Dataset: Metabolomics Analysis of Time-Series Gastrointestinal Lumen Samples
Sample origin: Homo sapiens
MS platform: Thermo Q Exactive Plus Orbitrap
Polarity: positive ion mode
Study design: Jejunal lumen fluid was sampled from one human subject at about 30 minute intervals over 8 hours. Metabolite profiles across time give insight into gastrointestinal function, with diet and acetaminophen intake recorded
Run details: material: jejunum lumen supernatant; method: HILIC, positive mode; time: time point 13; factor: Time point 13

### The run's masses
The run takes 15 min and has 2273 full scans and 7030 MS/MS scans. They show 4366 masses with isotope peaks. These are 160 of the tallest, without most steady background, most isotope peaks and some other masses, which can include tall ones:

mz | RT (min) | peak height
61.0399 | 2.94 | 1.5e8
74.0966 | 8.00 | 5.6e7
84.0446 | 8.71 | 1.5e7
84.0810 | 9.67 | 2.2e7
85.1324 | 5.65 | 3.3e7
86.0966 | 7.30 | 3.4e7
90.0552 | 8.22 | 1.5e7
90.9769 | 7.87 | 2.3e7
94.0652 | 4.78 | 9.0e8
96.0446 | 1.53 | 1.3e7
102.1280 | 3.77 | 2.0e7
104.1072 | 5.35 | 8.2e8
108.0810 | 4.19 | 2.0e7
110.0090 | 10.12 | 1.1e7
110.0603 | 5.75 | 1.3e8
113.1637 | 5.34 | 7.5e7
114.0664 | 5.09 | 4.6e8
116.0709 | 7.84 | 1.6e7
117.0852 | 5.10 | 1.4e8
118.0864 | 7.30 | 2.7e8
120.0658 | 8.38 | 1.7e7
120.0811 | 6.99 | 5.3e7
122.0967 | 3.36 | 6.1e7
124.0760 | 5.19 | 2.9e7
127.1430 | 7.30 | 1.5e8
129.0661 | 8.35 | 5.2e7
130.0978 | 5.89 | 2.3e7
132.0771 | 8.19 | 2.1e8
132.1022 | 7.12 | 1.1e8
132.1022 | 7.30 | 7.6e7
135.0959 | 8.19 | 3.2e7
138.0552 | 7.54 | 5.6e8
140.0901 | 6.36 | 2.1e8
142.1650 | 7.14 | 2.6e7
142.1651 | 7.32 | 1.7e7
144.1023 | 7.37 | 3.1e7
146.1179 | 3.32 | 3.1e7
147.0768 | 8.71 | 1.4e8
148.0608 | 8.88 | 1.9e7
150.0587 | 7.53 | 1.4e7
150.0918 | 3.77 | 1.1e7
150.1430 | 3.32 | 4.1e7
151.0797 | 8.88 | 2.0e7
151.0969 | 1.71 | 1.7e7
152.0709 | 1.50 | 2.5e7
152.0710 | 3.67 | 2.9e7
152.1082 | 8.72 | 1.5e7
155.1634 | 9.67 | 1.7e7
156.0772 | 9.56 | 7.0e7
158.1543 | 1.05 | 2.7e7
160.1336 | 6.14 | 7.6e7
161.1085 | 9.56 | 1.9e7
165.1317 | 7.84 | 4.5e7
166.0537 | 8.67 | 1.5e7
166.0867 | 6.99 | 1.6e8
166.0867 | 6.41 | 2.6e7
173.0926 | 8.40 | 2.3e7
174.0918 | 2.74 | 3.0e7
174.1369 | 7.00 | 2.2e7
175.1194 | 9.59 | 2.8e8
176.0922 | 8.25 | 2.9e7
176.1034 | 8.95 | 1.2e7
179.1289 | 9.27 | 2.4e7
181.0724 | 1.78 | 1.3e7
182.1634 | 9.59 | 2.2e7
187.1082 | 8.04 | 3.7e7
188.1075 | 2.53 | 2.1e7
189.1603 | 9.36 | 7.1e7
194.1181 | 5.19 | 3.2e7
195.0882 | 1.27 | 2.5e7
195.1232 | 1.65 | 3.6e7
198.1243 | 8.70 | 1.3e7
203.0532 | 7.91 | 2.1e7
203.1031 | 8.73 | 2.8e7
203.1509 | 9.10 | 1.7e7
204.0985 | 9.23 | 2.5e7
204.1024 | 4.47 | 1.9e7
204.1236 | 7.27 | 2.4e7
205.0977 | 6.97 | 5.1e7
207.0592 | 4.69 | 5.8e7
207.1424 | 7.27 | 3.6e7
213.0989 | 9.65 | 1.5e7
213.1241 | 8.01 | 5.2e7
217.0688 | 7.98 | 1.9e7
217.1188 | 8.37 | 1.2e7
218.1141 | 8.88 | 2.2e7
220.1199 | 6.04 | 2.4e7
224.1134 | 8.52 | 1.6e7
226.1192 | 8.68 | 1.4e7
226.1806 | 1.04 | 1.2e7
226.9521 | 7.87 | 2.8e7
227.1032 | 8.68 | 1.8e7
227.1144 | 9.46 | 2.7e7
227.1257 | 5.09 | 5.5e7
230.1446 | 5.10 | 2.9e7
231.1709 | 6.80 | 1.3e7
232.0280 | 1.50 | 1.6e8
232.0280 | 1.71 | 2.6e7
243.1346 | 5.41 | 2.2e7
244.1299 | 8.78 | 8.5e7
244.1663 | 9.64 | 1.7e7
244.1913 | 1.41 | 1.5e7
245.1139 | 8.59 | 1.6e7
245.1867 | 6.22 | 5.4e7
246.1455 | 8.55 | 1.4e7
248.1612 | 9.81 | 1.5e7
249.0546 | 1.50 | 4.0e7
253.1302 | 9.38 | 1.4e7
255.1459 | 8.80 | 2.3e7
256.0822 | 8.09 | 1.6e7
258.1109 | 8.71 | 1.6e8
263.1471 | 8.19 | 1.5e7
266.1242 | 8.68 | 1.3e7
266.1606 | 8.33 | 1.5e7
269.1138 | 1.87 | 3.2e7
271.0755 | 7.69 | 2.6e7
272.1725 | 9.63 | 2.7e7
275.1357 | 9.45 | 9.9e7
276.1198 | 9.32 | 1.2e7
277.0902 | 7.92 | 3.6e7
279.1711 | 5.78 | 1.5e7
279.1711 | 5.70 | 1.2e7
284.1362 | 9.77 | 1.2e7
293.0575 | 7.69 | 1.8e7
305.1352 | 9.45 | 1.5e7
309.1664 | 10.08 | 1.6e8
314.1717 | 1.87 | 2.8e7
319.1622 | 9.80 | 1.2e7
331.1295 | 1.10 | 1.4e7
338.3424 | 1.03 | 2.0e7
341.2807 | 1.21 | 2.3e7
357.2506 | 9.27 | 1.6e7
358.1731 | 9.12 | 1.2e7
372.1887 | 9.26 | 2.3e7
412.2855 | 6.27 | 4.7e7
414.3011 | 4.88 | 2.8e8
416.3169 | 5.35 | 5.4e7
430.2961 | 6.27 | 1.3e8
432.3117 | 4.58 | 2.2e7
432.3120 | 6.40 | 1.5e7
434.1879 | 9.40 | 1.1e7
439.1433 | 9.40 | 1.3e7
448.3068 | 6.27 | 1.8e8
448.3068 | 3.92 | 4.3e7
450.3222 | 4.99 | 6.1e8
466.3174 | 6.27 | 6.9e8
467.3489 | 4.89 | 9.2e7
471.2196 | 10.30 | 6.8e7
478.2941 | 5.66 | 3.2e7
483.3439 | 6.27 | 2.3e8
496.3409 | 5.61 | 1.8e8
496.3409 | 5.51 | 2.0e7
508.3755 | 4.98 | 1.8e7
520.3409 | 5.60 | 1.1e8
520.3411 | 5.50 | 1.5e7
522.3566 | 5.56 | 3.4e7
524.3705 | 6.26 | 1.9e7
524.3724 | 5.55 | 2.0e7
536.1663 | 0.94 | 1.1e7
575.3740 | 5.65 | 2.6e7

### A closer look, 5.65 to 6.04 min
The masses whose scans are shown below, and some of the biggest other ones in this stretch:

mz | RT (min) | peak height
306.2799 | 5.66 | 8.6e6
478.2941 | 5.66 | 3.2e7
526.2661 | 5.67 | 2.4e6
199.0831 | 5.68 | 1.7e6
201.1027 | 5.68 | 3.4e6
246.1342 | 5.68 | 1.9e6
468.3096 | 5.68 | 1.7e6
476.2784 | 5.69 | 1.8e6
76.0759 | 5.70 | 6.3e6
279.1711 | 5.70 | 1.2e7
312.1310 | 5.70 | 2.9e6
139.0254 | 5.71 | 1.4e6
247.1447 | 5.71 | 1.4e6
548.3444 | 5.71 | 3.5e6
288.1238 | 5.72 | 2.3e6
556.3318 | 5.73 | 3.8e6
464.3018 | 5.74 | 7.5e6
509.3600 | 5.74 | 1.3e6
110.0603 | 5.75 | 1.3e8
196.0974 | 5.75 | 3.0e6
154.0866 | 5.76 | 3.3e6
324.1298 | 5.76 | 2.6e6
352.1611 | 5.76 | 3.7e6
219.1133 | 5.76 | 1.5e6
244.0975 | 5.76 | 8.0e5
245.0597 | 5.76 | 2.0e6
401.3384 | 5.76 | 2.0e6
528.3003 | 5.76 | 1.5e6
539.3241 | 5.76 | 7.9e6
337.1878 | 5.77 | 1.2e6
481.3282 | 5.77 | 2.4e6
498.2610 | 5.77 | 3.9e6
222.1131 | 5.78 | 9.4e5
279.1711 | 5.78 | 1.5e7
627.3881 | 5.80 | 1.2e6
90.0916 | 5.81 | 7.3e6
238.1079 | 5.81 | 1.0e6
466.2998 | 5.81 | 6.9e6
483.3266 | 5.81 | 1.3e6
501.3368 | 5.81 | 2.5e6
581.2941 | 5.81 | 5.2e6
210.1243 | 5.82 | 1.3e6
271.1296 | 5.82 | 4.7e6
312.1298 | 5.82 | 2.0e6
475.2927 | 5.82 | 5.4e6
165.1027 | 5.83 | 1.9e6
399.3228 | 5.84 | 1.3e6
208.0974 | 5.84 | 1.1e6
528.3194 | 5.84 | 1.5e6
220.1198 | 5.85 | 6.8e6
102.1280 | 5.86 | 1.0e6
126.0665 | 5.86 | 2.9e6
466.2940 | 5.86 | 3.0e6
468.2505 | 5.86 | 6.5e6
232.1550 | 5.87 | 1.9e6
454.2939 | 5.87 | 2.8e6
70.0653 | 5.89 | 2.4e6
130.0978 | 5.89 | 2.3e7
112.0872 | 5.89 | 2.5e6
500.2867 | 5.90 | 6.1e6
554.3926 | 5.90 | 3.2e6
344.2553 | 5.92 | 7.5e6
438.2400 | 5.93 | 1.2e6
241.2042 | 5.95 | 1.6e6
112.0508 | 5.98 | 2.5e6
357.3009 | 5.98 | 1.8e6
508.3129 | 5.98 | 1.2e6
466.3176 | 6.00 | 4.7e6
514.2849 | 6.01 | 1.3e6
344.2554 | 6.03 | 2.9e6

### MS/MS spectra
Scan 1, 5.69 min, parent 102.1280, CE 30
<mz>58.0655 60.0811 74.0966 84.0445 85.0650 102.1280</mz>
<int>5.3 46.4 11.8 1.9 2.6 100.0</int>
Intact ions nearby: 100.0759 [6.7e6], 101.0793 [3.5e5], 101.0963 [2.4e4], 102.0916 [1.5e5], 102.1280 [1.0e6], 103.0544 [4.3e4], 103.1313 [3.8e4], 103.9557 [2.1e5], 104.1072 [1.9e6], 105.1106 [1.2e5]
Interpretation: Ion formula C6H16N+; adduct and structure open. Likely class: Organonitrogen compounds.
Annotated peaks:
  102.1280 C6H16N+ precursor
  74.0966 C4H12N+
  60.0811 C3H10N+
  58.0655 C3H8N+

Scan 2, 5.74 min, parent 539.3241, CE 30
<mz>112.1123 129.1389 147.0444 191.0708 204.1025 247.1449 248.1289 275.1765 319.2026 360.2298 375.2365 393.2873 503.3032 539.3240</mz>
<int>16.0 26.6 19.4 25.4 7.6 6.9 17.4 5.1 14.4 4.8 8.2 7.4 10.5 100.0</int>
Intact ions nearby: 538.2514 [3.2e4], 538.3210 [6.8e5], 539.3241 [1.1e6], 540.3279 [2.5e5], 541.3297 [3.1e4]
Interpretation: Likely formula C30H42N4O5 ([M+H]+, ion C30H43N4O5+).
Ranked candidates for C30H42N4O5 [M+H]+:
  0.13 COc1ccc(C=CC(=O)N2CCCCNCCCNC(c3ccc(O)cc3)CC(=O)NCCC2)cc1OC (in silico)
  0.87 not listed
Annotated peaks:
  539.3240 C30H43N4O5+ precursor
  503.3032 C30H39N4O3+
  393.2873 C21H37N4O3+
  360.2298 C20H30N3O3+
  319.2026 C18H27N2O3+
  275.1765 C16H23N2O2+
  248.1289 C14H18NO3+
  247.1449 C14H19N2O2+
  204.1025 C12H14NO2+
  191.0708 C11H11O3+
  147.0444 C9H7O2+
  129.1389 C7H17N2+
  112.1123 C7H14N+

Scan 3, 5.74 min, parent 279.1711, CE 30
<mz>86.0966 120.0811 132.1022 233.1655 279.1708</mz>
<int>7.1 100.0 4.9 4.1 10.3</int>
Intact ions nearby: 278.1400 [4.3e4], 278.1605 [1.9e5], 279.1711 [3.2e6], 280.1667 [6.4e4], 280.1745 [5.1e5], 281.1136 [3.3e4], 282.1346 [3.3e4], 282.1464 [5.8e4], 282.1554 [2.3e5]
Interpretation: [M+H]+ of C15H22N2O3; a weak lead is H-Phe-Leu-OH, CC(C)CC(NC(=O)C(N)Cc1ccccc1)C(=O)O or something close to it. Likely class: Carboxylic acids and derivatives.
Annotated peaks:
  279.1708 C15H23N2O3+ precursor
  233.1655 C14H21N2O+
  132.1022 C6H14NO2+
  120.0811 C8H10N+
  86.0966 C5H12N+

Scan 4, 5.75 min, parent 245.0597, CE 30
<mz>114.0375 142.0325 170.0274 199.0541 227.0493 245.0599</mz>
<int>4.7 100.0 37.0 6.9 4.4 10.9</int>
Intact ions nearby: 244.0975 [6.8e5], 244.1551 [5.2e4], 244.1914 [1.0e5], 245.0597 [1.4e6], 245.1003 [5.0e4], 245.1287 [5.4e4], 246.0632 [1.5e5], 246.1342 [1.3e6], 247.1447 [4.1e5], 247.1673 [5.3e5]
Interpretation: Likely formula C9H12N2O4S ([M+H]+, ion C9H13N2O4S+). Likely class: Carboxylic acids and derivatives.
Ranked candidates for C9H12N2O4S [M+H]+:
  0.13 O=C(O)CNC(=O)C1CSC2CCC(=O)N21 (in silico)
  0.06 Cc1sc(=O)n(CC(=O)NCC(=O)O)c1C
  0.81 not listed
Annotated peaks:
  245.0599 C9H13N2O4S+ precursor
  227.0493 C9H11N2O3S+
  199.0541 C8H11N2O2S+
  170.0274 C7H8NO2S+
  142.0325 C6H8NOS+
  114.0375 C5H8NS+

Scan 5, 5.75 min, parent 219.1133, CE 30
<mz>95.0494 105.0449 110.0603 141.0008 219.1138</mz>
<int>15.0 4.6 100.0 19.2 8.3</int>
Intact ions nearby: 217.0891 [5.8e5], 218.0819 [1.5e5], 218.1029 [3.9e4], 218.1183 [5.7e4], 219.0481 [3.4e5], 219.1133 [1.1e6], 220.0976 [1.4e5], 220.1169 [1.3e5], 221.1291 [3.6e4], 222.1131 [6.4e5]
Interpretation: Ion formula C12H15N2O2+; adduct and structure open.
Annotated peaks:
  219.1138 C12H15N2O2+ precursor
  110.0603 C6H8NO+
  105.0449 C6H5N2+
  95.0494 C6H7O+

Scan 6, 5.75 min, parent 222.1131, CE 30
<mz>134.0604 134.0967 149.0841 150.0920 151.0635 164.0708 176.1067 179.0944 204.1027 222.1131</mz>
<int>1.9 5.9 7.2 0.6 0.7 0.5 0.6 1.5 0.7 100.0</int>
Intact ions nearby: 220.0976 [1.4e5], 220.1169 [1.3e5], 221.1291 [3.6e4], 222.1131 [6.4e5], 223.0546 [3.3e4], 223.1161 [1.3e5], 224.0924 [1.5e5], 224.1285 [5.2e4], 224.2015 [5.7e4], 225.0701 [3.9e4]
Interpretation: Likely formula C12H15NO3 ([M+H]+, ion C12H16NO3+).
Ranked candidates for C12H15NO3 [M+H]+:
  0.42 2-(4-acetyl-N-methylanilino)propanoic acid, CC(=O)c1ccc(N(C)C(C)C(=O)O)cc1
  0.58 not listed
Annotated peaks:
  222.1131 C12H16NO3+ precursor
  204.1027 C12H14NO2+
  179.0944 C10H13NO2+•
  176.1067 C11H14NO+
  164.0708 C9H10NO2+
  151.0635 C8H9NO2+•
  150.0920 C9H12NO+
  149.0841 C9H11NO+•
  134.0967 C9H12N+
  134.0604 C8H8NO+

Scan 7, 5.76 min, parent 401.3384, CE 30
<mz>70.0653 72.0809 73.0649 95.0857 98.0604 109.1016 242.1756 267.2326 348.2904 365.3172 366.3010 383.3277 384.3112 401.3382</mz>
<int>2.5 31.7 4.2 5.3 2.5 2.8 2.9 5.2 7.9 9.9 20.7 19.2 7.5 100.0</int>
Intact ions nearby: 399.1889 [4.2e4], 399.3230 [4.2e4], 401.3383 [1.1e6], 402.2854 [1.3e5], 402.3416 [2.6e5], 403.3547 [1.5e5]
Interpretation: Likely formula C22H44N2O4 ([M+H]+, ion C22H45N2O4+).
Annotated peaks:
  401.3382 C22H45N2O4+ precursor
  384.3112 C22H42NO4+
  383.3277 C22H43N2O3+
  366.3010 C22H40NO3+
  365.3172 C22H41N2O2+
  348.2904 C22H38NO2+
  267.2326 C17H31O2+
  242.1756 C13H24NO3+
  109.1016 C8H13+
  98.0604 C5H8NO+
  95.0857 C7H11+
  73.0649 C4H9O+
  72.0809 C4H10N+
  70.0653 C4H8N+

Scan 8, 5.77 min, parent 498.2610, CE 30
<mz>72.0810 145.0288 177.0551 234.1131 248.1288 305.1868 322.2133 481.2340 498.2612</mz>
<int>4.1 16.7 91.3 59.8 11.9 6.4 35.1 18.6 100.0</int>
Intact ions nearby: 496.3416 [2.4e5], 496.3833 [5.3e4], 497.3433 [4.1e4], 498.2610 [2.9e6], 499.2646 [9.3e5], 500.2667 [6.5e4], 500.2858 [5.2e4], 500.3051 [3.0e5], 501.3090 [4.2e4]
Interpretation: Ion formula C27H36N3O6+; adduct and structure open. Likely class: Phenols.
Annotated peaks:
  498.2612 C27H36N3O6+ precursor
  481.2340 C27H33N2O6+
  322.2133 C17H28N3O3+
  305.1868 C17H25N2O3+
  248.1288 C14H18NO3+
  234.1131 C13H16NO3+
  177.0551 C10H9O3+
  145.0288 C9H5O2+
  72.0810 C4H10N+

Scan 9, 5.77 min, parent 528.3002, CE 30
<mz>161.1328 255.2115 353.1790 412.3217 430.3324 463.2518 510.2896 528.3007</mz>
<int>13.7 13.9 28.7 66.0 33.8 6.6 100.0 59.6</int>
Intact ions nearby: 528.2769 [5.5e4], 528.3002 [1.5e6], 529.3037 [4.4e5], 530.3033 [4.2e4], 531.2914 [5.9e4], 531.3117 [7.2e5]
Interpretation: Likely formula C27H45NO7S ([M+H]+, ion C27H46NO7S+). Likely class: Steroids and steroid derivatives.
Annotated peaks:
  528.3007 C27H46NO7S+ precursor
  510.2896 C27H44NO6S+
  463.2518 C26H39O5S+
  430.3324 C27H44NO3+
  353.1790 C19H29O4S+
  255.2115 C19H27+
  161.1328 C12H17+

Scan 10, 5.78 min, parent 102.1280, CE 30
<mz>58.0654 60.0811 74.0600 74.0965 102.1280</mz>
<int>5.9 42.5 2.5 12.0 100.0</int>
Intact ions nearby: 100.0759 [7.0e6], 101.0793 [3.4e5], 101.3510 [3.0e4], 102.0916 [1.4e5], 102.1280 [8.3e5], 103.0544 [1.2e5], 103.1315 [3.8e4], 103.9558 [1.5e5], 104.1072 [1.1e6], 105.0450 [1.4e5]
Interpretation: Ion formula C6H16N+; adduct and structure open. Likely class: Organonitrogen compounds.
Annotated peaks:
  102.1280 C6H16N+ precursor
  74.0965 C4H12N+
  60.0811 C3H10N+
  58.0654 C3H8N+

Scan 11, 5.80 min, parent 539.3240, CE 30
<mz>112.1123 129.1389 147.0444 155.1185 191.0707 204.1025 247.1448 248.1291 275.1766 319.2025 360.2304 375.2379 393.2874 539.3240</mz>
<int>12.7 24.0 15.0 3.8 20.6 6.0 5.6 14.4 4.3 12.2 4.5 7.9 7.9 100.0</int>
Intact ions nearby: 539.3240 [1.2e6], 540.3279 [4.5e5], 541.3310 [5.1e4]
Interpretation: Likely formula C30H42N4O5 ([M+H]+, ion C30H43N4O5+).
Ranked candidates for C30H42N4O5 [M+H]+:
  0.13 COc1ccc(C=CC(=O)N2CCCCNCCCNC(c3ccc(O)cc3)CC(=O)NCCC2)cc1OC (in silico)
  0.87 not listed
Annotated peaks:
  539.3240 C30H43N4O5+ precursor
  393.2874 C21H37N4O3+
  360.2304 C22H32O4+•
  319.2025 C18H27N2O3+
  275.1766 C16H23N2O2+
  248.1291 C14H18NO3+
  247.1448 C14H19N2O2+
  204.1025 C12H14NO2+
  191.0707 C11H11O3+
  155.1185 C8H15N2O+
  147.0444 C9H7O2+
  129.1389 C7H17N2+
  112.1123 C7H14N+

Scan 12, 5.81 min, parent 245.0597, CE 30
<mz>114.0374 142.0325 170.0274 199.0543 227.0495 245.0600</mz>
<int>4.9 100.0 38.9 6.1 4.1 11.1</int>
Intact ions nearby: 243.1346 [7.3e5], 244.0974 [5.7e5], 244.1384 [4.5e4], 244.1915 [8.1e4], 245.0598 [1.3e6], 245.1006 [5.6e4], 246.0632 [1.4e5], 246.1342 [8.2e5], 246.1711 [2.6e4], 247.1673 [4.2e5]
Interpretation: Likely formula C9H12N2O4S ([M+H]+, ion C9H13N2O4S+). Likely class: Carboxylic acids and derivatives.
Ranked candidates for C9H12N2O4S [M+H]+:
  0.13 O=C(O)CNC(=O)C1CSC2CCC(=O)N21 (in silico)
  0.06 Cc1sc(=O)n(CC(=O)NCC(=O)O)c1C
  0.81 not listed
Annotated peaks:
  245.0600 C9H13N2O4S+ precursor
  227.0495 C9H11N2O3S+
  199.0543 C8H11N2O2S+
  170.0274 C7H8NO2S+
  142.0325 C6H8NOS+
  114.0374 C5H8NS+

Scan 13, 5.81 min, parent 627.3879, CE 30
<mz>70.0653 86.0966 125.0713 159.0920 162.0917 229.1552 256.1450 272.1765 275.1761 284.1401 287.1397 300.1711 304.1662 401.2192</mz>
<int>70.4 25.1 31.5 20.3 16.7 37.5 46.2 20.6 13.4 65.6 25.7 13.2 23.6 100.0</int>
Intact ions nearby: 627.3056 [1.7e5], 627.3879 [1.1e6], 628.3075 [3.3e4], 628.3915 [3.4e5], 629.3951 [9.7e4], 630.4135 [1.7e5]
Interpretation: Likely formula C33H50N6O6 ([M+H]+, ion C33H51N6O6+). Likely class: Polypeptides.
Ranked candidates for C33H50N6O6 [M+H]+:
  0.08 CCC(C)C(N)C(=O)NC(C(=O)N1CCCC1C(=O)NC(Cc1c[nH]c2ccccc12)C(=O)NC(C(=O)O)C(C)C)C(C)CC (in silico)
  0.07 CCC(C)C(NC(=O)C(N)CC(C)C)C(=O)N1CCCC1C(=O)NC(Cc1c[nH]c2ccccc12)C(=O)NC(C(=O)O)C(C)C (in silico)
  0.85 not listed
Annotated peaks:
  401.2192 C21H29N4O4+
  304.1662 C16H22N3O3+
  300.1711 C17H22N3O2+
  287.1397 C16H19N2O3+
  284.1401 C16H18N3O2+
  275.1761 C16H23N2O2+
  272.1765 C16H22N3O+
  256.1450 C15H18N3O+
  229.1552 C11H21N2O3+
  162.0917 C10H12NO+
  159.0920 C10H11N2+
  125.0713 C6H9N2O+
  86.0966 C5H12N+
  70.0653 C4H8N+

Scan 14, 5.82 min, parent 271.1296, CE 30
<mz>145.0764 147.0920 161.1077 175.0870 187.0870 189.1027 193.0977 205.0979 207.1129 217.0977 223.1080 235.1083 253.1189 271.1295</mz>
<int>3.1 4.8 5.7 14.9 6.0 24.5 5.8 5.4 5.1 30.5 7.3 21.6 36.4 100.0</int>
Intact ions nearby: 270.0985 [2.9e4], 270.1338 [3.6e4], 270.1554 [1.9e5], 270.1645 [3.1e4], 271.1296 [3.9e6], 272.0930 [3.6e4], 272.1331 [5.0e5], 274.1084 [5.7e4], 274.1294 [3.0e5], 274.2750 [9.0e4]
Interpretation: Likely formula C12H18N2O5 ([M+H]+, ion C12H19N2O5+). Likely class: Diazines.
Ranked candidates for C12H18N2O5 [M+H]+:
  0.27 OCC(O)C=Cc1cnc(CC(O)C(O)CO)cn1
  0.73 not listed
Annotated peaks:
  271.1295 C12H19N2O5+ precursor
  253.1189 C12H17N2O4+
  235.1083 C12H15N2O3+
  223.1080 C11H15N2O3+
  217.0977 C12H13N2O2+
  207.1129 C11H15N2O2+
  205.0979 C11H13N2O2+
  193.0977 C10H13N2O2+
  189.1027 C11H13N2O+
  187.0870 C11H11N2O+
  175.0870 C10H11N2O+
  161.1077 C10H13N2+
  147.0920 C9H11N2+
  145.0764 C9H9N2+

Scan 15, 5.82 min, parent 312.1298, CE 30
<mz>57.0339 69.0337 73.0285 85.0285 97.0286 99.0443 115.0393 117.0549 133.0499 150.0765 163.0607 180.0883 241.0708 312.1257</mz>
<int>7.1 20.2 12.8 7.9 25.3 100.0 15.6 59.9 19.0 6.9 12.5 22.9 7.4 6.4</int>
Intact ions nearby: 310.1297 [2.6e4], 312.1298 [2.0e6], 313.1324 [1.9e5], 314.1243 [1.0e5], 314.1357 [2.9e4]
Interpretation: Ion formula C11H22NO9+; adduct and structure open. Likely class: Organooxygen compounds.
Annotated peaks:
  241.0708 C11H13O6+
  163.0607 C6H11O5+
  150.0765 C5H12NO4+
  133.0499 C5H9O4+
  117.0549 C5H9O3+
  115.0393 C5H7O3+
  99.0443 C5H7O2+
  97.0286 C5H5O2+
  85.0285 C4H5O2+
  73.0285 C3H5O2+
  69.0337 C4H5O+
  57.0339 C3H5O+

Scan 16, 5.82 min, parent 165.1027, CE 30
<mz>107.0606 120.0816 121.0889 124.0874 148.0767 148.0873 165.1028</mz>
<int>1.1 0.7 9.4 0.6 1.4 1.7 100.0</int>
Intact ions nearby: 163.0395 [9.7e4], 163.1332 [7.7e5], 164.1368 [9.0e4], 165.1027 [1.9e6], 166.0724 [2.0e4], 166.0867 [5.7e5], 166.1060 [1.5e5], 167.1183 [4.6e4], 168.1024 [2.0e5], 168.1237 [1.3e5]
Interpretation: Ion formula C9H13N2O+; adduct and structure open.
Annotated peaks:
  165.1028 C9H13N2O+ precursor
  148.0767 C9H10NO+
  121.0889 C8H11N+•
  120.0816 C8H10N+
  107.0606 C6H7N2+

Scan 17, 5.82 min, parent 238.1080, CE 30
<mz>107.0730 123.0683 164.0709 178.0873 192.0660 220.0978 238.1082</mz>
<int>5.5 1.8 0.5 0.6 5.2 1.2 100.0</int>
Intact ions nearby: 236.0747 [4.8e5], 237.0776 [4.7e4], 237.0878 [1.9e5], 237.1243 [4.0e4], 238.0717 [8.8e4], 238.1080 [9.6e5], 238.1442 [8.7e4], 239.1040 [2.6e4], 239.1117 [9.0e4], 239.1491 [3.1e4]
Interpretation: Ion formula C12H16NO4+; adduct and structure open.
Annotated peaks:
  238.1082 C12H16NO4+ precursor
  220.0978 C12H14NO3+
  192.0660 C10H10NO3+
  178.0873 C10H12NO2+
  164.0709 C9H10NO2+
  123.0683 C7H9NO+•
  107.0730 C7H9N+•

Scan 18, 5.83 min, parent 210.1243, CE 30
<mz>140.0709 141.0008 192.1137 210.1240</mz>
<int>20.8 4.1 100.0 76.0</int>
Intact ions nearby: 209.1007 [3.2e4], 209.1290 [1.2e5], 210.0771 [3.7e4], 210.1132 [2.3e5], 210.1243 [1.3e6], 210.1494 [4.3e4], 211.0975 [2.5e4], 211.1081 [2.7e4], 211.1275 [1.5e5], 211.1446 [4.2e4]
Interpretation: Ion formula C10H16N3O2+; adduct and structure open.
Annotated peaks:
  210.1240 C10H16N3O2+ precursor
  192.1137 C10H14N3O+
  140.0709 C7H10NO2+

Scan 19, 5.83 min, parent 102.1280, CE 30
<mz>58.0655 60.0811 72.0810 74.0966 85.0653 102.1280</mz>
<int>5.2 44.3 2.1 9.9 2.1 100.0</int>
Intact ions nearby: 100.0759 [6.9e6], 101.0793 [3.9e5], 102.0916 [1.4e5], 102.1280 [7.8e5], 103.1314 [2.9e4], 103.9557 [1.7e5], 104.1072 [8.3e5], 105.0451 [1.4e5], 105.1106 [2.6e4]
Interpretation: Ion formula C6H16N+; adduct and structure open. Likely class: Organonitrogen compounds.
Annotated peaks:
  102.1280 C6H16N+ precursor
  74.0966 C4H12N+
  72.0810 C4H10N+
  60.0811 C3H10N+
  58.0655 C3H8N+

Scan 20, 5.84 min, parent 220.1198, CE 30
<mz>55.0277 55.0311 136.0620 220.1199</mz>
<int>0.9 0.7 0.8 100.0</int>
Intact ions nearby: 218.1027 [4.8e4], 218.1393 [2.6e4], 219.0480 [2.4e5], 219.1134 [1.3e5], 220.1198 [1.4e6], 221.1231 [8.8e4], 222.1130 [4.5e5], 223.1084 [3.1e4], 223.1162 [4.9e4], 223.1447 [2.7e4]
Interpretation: Ion formula C10H14N5O+; adduct and structure open. This scan alone may not settle the call.

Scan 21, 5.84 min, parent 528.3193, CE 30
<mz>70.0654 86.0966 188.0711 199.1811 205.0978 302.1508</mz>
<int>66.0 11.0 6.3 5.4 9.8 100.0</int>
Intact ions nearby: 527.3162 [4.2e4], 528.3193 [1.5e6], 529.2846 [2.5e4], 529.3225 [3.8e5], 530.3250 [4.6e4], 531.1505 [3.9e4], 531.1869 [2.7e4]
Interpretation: Likely formula C28H41N5O5 ([M+H]+, ion C28H42N5O5+).
Ranked candidates for C28H41N5O5 [M+H]+:
  0.07 CCC(C)C(NC(=O)C(N)CC(C)C)C(=O)N1CCCC1C(=O)NC(Cc1c[nH]c2ccccc12)C(=O)O (in silico)
  0.04 CCC(C)C(N)C(=O)NC(C(=O)N1CCCC1C(=O)NC(Cc1c[nH]c2ccccc12)C(=O)O)C(C)CC (in silico)
  0.89 not listed
Annotated peaks:
  302.1508 C16H20N3O3+
  205.0978 C11H13N2O2+
  199.1811 C11H23N2O+
  188.0711 C11H10NO2+
  86.0966 C5H12N+
  70.0654 C4H8N+

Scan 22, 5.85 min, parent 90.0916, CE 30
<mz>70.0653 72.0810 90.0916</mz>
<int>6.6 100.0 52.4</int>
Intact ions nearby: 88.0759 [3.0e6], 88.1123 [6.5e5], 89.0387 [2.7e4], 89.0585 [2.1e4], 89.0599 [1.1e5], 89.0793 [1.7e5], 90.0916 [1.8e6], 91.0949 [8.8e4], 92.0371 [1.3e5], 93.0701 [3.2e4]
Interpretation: Likely Dimethylethanolamine, CN(C)CCO (C4H11NO, [M+H]+). Likely class: Organonitrogen compounds.
Ranked candidates for C4H11NO [M+H]+:
  0.77 Dimethylethanolamine, CN(C)CCO
  0.23 not listed
Annotated peaks:
  90.0916 C4H12NO+ precursor
  72.0810 C4H10N+

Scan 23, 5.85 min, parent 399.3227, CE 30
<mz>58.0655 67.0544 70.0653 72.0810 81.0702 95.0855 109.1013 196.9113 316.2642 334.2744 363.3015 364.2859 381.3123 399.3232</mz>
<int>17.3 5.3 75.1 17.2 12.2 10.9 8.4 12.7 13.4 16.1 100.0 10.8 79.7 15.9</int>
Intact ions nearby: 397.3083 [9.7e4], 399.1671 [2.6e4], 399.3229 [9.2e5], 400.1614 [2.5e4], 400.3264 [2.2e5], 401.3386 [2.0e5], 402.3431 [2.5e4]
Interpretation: Likely formula C22H42N2O4 ([M+H]+, ion C22H43N2O4+).
Annotated peaks:
  399.3232 C22H43N2O4+ precursor
  381.3123 C22H41N2O3+
  364.2859 C22H38NO3+
  363.3015 C22H39N2O2+
  334.2744 C21H36NO2+
  316.2642 C21H34NO+
  109.1013 C8H13+
  95.0855 C7H11+
  81.0702 C6H9+
  72.0810 C4H10N+
  70.0653 C4H8N+
  67.0544 C5H7+
  58.0655 C3H8N+

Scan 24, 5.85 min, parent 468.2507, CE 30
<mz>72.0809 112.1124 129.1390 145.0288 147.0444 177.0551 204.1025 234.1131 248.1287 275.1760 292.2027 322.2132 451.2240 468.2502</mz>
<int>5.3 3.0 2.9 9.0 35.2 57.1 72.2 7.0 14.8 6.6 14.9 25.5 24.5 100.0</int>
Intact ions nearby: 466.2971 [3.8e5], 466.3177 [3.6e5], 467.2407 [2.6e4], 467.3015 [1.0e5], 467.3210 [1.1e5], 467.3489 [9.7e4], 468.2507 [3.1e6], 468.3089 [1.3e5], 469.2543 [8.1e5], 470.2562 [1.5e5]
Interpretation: Ion formula C26H34N3O5+; adduct and structure open. Likely class: Cinnamic acids and derivatives.
Annotated peaks:
  468.2502 C26H34N3O5+ precursor
  451.2240 C26H31N2O5+
  322.2132 C17H28N3O3+
  292.2027 C16H26N3O2+
  275.1760 C16H23N2O2+
  248.1287 C14H18NO3+
  234.1131 C13H16NO3+
  204.1025 C12H14NO2+
  177.0551 C10H9O3+
  147.0444 C9H7O2+
  145.0288 C9H5O2+
  129.1390 C7H17N2+
  112.1124 C7H14N+
  72.0809 C4H10N+

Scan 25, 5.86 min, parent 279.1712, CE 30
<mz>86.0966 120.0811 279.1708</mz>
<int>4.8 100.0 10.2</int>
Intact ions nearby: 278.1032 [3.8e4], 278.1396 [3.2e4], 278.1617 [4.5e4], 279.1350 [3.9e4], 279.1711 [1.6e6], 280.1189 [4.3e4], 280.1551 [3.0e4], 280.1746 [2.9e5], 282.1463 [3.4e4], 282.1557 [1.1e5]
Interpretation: [M+H]+ of C15H22N2O3; a weak lead is H-Phe-Leu-OH, CC(C)CC(NC(=O)C(N)Cc1ccccc1)C(=O)O or something close to it. Likely class: Carboxylic acids and derivatives.
Annotated peaks:
  279.1708 C15H23N2O3+ precursor
  120.0811 C8H10N+
  86.0966 C5H12N+

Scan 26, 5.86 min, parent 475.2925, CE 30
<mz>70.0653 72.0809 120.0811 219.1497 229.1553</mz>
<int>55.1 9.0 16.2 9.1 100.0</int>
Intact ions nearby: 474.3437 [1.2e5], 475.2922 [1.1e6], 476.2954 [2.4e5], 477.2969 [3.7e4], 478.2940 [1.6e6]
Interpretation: Ion formula C25H39N4O5+; adduct and structure open. Likely class: Polypeptides.
Annotated peaks:
  229.1553 C11H21N2O3+
  219.1497 C13H19N2O+
  120.0811 C8H10N+
  72.0809 C4H10N+
  70.0653 C4H8N+

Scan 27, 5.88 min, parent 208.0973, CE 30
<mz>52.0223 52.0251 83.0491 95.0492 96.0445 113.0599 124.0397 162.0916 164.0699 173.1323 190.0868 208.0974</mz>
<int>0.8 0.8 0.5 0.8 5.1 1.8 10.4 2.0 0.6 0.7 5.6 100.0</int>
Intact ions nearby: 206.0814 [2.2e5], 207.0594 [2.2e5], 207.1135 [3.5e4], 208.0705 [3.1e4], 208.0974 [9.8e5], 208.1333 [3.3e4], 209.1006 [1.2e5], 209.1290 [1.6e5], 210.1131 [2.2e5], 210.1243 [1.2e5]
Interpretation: Likely formula C11H13NO3 ([M+H]+, ion C11H14NO3+).
Annotated peaks:
  208.0974 C11H14NO3+ precursor
  190.0868 C11H12NO2+
  162.0916 C10H12NO+
  124.0397 C6H6NO2+
  113.0599 C6H9O2+
  96.0445 C5H6NO+
  95.0492 C6H7O+
  83.0491 C5H7O+

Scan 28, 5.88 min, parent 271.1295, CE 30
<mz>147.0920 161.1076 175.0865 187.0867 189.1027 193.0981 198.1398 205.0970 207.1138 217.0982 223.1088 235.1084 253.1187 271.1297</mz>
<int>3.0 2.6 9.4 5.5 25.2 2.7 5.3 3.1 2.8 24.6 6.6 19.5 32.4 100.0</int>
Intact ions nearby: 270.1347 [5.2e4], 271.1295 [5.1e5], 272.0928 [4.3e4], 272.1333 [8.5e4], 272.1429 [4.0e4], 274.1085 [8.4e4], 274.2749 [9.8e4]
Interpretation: Likely formula C12H18N2O5 ([M+H]+, ion C12H19N2O5+). Likely class: Diazines.
Ranked candidates for C12H18N2O5 [M+H]+:
  0.27 OCC(O)C=Cc1cnc(CC(O)C(O)CO)cn1
  0.73 not listed
Annotated peaks:
  271.1297 C12H19N2O5+ precursor
  253.1187 C12H17N2O4+
  235.1084 C12H15N2O3+
  223.1088 C11H15N2O3+
  217.0982 C12H13N2O2+
  207.1138 C11H15N2O2+
  205.0970 C11H13N2O2+
  193.0981 C10H13N2O2+
  189.1027 C11H13N2O+
  187.0867 C11H11N2O+
  175.0865 C10H11N2O+
  161.1076 C10H13N2+
  147.0920 C9H11N2+

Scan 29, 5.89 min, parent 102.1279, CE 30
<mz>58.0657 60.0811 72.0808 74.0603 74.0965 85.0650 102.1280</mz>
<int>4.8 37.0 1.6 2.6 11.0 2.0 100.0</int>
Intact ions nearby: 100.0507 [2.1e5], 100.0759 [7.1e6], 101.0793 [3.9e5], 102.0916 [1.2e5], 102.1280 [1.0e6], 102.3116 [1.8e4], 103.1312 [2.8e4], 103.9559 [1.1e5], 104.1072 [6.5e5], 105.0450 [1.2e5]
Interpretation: Ion formula C6H16N+; adduct and structure open. Likely class: Organonitrogen compounds.
Annotated peaks:
  102.1280 C6H16N+ precursor
  74.0965 C4H12N+
  72.0808 C4H10N+
  60.0811 C3H10N+
  58.0657 C3H8N+

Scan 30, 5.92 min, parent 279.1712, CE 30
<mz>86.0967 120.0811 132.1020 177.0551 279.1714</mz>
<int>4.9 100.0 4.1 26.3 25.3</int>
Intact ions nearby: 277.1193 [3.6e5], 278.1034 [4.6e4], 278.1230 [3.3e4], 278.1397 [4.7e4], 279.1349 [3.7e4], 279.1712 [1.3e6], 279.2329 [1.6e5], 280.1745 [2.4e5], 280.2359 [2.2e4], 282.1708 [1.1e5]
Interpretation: [M+H]+ of C15H22N2O3; a weak lead is H-Phe-Leu-OH, CC(C)CC(NC(=O)C(N)Cc1ccccc1)C(=O)O or something close to it. Likely class: Carboxylic acids and derivatives.
Annotated peaks:
  279.1714 C15H23N2O3+ precursor
  177.0551 C10H9O3+
  132.1020 C6H14NO2+
  120.0811 C8H10N+
  86.0967 C5H12N+

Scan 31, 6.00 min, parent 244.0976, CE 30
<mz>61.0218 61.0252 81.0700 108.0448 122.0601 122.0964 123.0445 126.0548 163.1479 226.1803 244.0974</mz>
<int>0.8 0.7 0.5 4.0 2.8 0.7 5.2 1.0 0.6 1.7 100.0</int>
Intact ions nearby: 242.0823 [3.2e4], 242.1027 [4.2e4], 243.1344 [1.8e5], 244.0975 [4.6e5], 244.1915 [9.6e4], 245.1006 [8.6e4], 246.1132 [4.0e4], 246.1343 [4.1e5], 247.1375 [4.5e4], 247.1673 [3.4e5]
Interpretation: Likely formula C14H13NO3 ([M+H]+, ion C14H14NO3+).
Annotated peaks:
  244.0974 C14H14NO3+ precursor
  126.0548 C6H8NO2+
  123.0445 C7H7O2+
  122.0601 C7H8NO+
  108.0448 C6H6NO+
  81.0700 C6H9+

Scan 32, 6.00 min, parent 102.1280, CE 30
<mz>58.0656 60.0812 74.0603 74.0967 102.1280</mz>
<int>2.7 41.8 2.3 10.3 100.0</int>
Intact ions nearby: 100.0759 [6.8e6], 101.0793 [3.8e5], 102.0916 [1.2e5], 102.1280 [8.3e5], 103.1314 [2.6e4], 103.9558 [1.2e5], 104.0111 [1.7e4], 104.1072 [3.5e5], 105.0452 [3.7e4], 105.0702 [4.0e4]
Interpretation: Ion formula C6H16N+; adduct and structure open. Likely class: Organonitrogen compounds.
Annotated peaks:
  102.1280 C6H16N+ precursor
  74.0967 C4H12N+
  60.0812 C3H10N+
  58.0656 C3H8N+

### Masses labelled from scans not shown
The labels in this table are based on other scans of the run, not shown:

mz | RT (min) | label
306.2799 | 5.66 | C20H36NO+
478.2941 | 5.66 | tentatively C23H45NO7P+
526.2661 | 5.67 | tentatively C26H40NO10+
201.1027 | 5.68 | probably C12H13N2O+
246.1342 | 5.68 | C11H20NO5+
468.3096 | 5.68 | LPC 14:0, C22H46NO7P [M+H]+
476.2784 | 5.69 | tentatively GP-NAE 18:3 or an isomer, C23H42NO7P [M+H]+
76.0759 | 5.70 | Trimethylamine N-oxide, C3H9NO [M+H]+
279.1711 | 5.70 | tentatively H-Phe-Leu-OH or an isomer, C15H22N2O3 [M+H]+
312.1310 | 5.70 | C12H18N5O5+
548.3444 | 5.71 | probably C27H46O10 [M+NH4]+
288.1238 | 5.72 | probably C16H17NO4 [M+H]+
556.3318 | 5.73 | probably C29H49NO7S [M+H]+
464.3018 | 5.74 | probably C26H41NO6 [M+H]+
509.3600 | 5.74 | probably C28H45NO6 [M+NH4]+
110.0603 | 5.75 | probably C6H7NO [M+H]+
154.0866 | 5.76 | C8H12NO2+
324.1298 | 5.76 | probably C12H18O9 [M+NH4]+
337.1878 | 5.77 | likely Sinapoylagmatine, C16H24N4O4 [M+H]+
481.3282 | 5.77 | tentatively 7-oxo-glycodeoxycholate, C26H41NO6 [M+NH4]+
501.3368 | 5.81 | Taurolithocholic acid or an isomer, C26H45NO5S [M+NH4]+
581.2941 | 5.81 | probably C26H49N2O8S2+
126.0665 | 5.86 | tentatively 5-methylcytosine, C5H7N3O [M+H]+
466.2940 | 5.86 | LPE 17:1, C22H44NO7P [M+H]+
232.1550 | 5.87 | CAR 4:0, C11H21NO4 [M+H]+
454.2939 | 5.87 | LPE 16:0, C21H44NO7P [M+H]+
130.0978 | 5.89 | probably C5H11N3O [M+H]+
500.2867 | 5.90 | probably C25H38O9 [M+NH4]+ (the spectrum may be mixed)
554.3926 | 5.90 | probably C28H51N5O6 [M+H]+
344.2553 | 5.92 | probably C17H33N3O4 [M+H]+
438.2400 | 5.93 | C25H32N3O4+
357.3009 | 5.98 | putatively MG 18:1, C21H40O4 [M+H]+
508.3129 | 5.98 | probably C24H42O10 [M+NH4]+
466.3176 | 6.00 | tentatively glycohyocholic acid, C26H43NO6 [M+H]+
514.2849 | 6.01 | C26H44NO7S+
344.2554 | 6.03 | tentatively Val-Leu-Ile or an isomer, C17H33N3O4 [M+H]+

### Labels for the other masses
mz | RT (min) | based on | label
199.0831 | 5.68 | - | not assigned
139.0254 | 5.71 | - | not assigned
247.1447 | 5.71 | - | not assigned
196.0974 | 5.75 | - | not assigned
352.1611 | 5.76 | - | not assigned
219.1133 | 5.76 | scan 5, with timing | probably [2M+H]+ of the molecule that gives 110.0603 (C6H7NO)
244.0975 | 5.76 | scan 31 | probably C14H13NO3 [M+H]+
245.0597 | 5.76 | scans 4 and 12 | probably C9H12N2O4S [M+H]+
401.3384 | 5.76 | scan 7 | probably C22H44N2O4 [M+H]+
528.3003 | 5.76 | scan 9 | probably C27H45NO7S [M+H]+
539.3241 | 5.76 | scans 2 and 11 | probably C30H42N4O5 [M+H]+
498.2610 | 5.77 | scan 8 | C27H36N3O6+
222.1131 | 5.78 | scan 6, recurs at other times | probably C12H15NO3 [M+H]+ (perhaps background, or a peak's tail)
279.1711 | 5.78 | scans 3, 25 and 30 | tentatively H-Phe-Leu-OH or an isomer, C15H22N2O3 [M+H]+
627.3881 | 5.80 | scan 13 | probably C33H50N6O6 [M+H]+
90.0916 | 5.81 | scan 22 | likely Dimethylethanolamine, C4H11NO [M+H]+
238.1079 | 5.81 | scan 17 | C12H16NO4+
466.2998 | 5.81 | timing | probably [M+H-H2O]+ of the molecule that gives 501.3368 (Taurolithocholic acid or an isomer)
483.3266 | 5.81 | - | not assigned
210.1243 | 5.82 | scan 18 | C10H16N3O2+
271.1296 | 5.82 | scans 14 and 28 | probably C12H18N2O5 [M+H]+
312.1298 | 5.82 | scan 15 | C11H22NO9+
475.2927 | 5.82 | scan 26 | C25H39N4O5+
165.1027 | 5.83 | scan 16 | C9H13N2O+
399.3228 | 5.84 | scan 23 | probably C22H42N2O4 [M+H]+
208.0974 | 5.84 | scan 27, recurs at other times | probably C11H13NO3 [M+H]+ (perhaps background, or a peak's tail)
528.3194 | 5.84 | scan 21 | probably C28H41N5O5 [M+H]+
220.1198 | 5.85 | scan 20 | probably C10H14N5O+
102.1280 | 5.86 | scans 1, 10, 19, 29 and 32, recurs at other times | C6H16N+ (perhaps background, or a peak's tail)
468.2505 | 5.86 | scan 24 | C26H34N3O5+
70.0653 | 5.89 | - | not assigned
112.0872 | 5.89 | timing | probably [M+H-H2O]+ of the molecule that gives 130.0978 (C5H11N3O)
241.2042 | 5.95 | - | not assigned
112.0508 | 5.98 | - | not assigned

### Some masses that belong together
- At 5.75 min, 2 masses probably come from one molecule, C6H7NO: 110.0603 [M+H]+ and 219.1133 [2M+H]+.
- At 5.81 min, 2 masses probably come from one molecule, Taurolithocholic acid or an isomer (C26H45NO5S): 501.3368 [M+NH4]+ and 466.2998 [M+H-H2O]+.
- At 5.89 min, 2 masses probably come from one molecule, C5H11N3O: 130.0978 [M+H]+ and 112.0872 [M+H-H2O]+.